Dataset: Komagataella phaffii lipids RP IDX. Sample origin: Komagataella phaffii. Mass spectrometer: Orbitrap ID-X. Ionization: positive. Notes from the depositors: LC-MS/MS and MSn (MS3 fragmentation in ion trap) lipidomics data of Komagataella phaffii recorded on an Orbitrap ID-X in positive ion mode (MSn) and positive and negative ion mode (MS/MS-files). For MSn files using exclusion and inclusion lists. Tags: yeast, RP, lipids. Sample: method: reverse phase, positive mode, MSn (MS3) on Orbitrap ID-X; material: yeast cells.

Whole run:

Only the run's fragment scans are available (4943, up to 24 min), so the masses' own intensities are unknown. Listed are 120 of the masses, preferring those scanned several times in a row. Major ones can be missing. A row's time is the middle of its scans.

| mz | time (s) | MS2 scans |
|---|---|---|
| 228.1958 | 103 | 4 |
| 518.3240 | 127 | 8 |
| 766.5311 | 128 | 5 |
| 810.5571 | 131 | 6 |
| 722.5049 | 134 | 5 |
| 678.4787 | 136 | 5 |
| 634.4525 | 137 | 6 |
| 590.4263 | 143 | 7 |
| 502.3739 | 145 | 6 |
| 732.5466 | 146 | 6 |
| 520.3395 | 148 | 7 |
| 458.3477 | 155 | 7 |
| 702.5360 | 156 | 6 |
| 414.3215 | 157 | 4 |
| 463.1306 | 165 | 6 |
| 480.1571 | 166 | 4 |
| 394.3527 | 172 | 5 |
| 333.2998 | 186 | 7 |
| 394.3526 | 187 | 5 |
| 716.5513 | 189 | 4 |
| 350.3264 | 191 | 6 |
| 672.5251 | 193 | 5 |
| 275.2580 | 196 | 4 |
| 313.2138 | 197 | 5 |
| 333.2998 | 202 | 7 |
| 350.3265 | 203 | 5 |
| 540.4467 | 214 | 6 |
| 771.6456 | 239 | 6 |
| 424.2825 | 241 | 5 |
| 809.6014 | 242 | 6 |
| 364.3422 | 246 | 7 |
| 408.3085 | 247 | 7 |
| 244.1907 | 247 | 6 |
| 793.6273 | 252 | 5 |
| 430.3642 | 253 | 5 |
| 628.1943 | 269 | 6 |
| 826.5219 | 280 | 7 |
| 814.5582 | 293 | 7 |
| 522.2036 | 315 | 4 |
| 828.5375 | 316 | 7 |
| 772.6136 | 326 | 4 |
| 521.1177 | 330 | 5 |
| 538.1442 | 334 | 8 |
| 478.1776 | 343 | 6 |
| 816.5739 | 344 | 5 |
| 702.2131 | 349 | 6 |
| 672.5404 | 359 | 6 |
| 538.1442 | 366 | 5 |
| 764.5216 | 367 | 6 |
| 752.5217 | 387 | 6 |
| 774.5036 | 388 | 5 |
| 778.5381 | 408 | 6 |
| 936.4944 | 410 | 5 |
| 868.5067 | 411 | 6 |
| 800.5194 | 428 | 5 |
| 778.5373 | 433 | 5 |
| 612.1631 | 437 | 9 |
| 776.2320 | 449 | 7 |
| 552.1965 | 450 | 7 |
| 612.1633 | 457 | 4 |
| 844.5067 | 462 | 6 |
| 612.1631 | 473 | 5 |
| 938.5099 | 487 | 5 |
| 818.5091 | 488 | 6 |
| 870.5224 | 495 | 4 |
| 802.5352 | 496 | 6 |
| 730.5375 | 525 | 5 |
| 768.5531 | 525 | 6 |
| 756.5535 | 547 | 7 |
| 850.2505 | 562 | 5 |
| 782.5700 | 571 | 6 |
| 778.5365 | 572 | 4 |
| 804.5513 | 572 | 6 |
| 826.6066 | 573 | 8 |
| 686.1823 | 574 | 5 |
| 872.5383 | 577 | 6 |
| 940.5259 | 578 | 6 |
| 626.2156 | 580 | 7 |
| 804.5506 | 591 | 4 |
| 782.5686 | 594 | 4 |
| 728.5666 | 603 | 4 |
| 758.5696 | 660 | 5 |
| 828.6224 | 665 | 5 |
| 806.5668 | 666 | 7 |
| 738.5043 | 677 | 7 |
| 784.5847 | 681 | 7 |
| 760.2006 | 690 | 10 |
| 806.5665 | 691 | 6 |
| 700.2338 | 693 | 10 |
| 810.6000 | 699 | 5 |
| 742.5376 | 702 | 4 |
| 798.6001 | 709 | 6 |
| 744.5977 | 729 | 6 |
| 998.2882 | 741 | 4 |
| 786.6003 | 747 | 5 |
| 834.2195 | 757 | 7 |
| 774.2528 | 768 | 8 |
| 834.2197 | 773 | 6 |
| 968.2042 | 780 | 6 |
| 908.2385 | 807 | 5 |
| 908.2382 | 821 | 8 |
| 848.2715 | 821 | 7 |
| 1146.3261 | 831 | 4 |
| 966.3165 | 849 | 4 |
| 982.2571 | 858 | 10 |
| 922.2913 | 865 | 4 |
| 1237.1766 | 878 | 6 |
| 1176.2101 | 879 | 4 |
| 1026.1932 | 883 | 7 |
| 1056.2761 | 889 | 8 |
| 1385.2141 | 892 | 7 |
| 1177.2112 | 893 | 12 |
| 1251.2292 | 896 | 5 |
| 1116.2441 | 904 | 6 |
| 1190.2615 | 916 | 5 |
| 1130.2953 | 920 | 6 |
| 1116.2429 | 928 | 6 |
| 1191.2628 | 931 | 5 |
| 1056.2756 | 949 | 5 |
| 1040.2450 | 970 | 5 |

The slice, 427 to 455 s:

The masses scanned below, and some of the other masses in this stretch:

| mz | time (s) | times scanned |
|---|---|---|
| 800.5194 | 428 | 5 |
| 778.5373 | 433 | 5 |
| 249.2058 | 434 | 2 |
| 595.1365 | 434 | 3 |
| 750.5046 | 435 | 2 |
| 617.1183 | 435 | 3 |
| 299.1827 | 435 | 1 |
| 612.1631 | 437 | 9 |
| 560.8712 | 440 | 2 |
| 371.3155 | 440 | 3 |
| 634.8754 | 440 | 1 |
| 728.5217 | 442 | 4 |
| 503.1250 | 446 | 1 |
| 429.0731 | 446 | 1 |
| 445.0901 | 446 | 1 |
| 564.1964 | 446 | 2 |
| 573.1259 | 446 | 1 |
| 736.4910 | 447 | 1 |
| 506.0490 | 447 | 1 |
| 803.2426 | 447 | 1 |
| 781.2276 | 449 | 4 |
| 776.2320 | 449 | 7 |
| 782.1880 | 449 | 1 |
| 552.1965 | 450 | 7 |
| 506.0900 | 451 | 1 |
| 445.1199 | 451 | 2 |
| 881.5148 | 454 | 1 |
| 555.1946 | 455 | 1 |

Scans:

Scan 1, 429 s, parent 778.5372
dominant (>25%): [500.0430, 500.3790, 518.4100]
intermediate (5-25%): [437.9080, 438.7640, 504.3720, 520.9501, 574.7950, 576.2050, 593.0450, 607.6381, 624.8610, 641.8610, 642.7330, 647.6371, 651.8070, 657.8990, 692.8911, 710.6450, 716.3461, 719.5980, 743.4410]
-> Likely the lipid PC 36:6 (C44H76NO8P, [M+H]+).

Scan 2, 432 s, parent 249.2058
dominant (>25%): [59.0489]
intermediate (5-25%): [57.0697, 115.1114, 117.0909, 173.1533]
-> Likely formula C13H28O4 ([M+H]+, ion C13H29O4+). Estimated probability 0.98.
Structure candidates for C13H28O4 [M+H]+, most likely first:
11% Tri(propylene glycol) butyl ether, CCCCOCC(C)OCC(C)OCC(C)O
4% 2-[2-(2-butoxypropoxy)propoxy]propan-1-ol, CCCCOC(C)COC(C)COC(C)CO
3% 3-[3-(3-butoxypropoxy)propoxy]propan-1-ol, CCCCOCCCOCCCOCCCO
82% something else
Peak formulas, by exact mass:
57.0697 C4H9+
59.0489 C3H7O+
115.1114 C7H15O+
117.0909 C6H13O2+
173.1533 C10H21O2+

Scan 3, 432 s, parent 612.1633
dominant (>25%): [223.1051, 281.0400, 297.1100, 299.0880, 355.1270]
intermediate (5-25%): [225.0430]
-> Likely siloxane background ion. A better scan would help confirm this. Estimated probability 0.93.

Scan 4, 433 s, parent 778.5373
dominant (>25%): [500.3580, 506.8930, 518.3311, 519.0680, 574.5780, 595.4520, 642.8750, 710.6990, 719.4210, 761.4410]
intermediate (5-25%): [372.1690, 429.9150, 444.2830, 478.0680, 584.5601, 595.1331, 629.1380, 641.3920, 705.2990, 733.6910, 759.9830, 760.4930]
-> Best ion formula, uncertain: C44H77NO8P+. A better scan would help confirm this. Some main peaks are unassigned, so the spectrum may be mixed.

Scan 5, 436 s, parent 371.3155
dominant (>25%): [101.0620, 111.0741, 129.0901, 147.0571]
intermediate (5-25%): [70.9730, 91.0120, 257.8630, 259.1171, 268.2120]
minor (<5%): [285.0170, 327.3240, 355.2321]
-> Best ion formula, uncertain: C22H43O4+. Some main peaks are unassigned, so the spectrum may be mixed.

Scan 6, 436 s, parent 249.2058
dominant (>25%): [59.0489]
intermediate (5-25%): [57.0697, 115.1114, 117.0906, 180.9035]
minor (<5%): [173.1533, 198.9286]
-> Likely formula C13H28O4 ([M+H]+, ion C13H29O4+). Estimated probability 0.98.
Structure candidates for C13H28O4 [M+H]+, most likely first:
11% Tri(propylene glycol) butyl ether, CCCCOCC(C)OCC(C)OCC(C)O
4% 2-[2-(2-butoxypropoxy)propoxy]propan-1-ol, CCCCOC(C)COC(C)COC(C)CO
3% 3-[3-(3-butoxypropoxy)propoxy]propan-1-ol, CCCCOCCCOCCCOCCCO
82% something else
Peak formulas, by exact mass:
57.0697 C4H9+
59.0489 C3H7O+
115.1114 C7H15O+
117.0906 C6H13O2+
173.1533 C10H21O2+

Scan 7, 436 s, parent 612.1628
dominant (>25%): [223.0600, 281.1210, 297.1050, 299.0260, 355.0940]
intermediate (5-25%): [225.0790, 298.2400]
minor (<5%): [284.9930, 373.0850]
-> Likely siloxane background ion. A better scan would help confirm this. Estimated probability 0.93.

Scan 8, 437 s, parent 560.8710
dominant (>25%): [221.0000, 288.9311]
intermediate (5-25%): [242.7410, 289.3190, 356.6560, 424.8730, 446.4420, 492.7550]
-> Likely inorganic or metal-containing ion. Estimated probability 0.65.

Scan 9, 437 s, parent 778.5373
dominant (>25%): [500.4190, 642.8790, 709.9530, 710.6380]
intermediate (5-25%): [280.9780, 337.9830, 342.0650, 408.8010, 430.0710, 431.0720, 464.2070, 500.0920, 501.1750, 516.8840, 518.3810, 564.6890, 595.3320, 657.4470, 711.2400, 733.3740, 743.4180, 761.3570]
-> Best ion formula, uncertain: C44H77NO8P+. Some main peaks are unassigned, so the spectrum may be mixed.

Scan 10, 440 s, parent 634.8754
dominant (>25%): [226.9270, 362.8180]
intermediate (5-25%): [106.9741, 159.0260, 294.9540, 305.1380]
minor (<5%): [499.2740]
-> Likely salt cluster ion. Estimated probability 0.65.

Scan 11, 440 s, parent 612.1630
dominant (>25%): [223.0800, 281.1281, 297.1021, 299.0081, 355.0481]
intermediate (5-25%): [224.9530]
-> Likely siloxane background ion. A better scan would help confirm this. Estimated probability 0.93.

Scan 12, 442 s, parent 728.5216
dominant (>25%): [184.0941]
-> Best ion formula, uncertain: C40H75NO8P+. A better scan would help confirm this.

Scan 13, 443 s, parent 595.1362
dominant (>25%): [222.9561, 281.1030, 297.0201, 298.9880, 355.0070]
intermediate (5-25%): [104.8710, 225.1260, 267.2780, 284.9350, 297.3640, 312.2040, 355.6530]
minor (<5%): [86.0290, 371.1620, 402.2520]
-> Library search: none. Tentative formulas, best first: C20H27N4O17+ 0.10.

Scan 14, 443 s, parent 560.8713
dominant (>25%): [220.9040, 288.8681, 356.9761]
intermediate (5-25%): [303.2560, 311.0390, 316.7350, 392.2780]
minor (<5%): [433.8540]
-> Likely inorganic or metal-containing ion. Estimated probability 0.65.

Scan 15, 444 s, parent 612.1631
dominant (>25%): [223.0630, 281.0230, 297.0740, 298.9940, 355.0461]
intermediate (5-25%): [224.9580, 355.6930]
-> Likely siloxane background ion. A better scan would help confirm this. Estimated probability 0.93.

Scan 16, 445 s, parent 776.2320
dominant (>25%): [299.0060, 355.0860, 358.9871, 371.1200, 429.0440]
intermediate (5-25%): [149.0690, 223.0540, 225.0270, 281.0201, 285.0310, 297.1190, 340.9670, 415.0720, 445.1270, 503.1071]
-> Likely siloxane background ion. A better scan would help confirm this. Estimated probability 0.93.

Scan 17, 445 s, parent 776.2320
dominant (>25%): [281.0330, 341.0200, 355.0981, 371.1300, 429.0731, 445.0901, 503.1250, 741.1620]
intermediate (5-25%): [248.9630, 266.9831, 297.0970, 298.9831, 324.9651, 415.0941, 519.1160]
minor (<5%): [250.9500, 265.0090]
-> Likely siloxane background ion. A better scan would help confirm this. Estimated probability 0.93.

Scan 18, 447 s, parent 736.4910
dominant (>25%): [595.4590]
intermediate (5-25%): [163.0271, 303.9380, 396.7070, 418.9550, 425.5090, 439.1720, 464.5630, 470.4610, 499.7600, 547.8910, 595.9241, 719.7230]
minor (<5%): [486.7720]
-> Best ion formula, uncertain: C41H71NO8P+. Estimated probability 0.53.
Peak formulas, by exact mass:
595.4590 C38H61NO4+•

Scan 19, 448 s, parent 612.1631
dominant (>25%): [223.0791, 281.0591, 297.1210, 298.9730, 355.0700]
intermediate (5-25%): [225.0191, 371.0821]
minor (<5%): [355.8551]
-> Likely siloxane background ion. A better scan would help confirm this. Estimated probability 0.93.

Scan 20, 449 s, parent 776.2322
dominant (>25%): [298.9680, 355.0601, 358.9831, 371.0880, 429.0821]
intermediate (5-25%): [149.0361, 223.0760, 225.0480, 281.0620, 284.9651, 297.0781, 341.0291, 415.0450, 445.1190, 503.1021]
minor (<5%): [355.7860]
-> Likely siloxane background ion. A better scan would help confirm this. Estimated probability 0.93.

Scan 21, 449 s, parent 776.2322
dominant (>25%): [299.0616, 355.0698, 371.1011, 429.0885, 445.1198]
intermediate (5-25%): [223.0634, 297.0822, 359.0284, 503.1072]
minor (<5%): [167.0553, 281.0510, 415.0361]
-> Likely siloxane background ion. Estimated probability 0.95.

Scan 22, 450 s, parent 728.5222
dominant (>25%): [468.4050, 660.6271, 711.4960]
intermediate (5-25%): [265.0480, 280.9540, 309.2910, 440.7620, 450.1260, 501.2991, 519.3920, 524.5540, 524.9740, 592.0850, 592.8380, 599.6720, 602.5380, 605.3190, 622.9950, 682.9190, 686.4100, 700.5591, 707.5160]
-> Best ion formula, uncertain: C40H75NO8P+. A better scan would help confirm this.

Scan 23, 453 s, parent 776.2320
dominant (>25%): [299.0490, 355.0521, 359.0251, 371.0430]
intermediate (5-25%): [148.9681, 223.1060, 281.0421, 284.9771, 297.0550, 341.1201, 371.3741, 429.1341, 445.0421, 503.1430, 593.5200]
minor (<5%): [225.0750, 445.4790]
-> Likely siloxane background ion. A better scan would help confirm this. Estimated probability 0.93.

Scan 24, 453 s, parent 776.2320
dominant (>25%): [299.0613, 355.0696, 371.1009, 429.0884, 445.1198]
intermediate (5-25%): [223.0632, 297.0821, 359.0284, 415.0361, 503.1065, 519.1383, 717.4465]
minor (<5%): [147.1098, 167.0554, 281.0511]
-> Likely siloxane background ion. Estimated probability 0.95.

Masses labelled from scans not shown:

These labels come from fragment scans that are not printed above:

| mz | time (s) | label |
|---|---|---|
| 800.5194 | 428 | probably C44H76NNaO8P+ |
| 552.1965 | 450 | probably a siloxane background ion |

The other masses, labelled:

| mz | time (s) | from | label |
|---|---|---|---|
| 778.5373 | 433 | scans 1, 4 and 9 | likely PC 36:6, C44H76NO8P [M+H]+ |
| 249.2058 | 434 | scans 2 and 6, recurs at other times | probably C13H28O4 [M+H]+ (perhaps background, or a peak's tail) |
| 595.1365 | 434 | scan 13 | unlabelled |
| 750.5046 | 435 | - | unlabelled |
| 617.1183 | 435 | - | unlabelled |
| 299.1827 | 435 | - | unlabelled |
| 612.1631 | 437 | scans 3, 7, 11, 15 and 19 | probably a siloxane background ion |
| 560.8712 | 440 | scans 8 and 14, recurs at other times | probably an inorganic or metal-containing ion (perhaps background, or a peak's tail) |
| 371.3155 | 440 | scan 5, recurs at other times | tentatively C22H43O4+ (the spectrum may be mixed) (perhaps background, or a peak's tail) |
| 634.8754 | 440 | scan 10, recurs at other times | probably a salt cluster ion (perhaps background, or a peak's tail) |
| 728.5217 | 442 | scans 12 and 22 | tentatively C40H75NO8P+ |
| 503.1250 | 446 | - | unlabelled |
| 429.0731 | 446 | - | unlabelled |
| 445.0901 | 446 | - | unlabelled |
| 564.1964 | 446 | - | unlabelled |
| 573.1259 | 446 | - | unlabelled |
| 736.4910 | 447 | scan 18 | tentatively C41H71NO8P+ |
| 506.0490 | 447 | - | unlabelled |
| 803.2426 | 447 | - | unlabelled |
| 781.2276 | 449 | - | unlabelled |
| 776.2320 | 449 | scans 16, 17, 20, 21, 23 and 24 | probably a siloxane background ion |
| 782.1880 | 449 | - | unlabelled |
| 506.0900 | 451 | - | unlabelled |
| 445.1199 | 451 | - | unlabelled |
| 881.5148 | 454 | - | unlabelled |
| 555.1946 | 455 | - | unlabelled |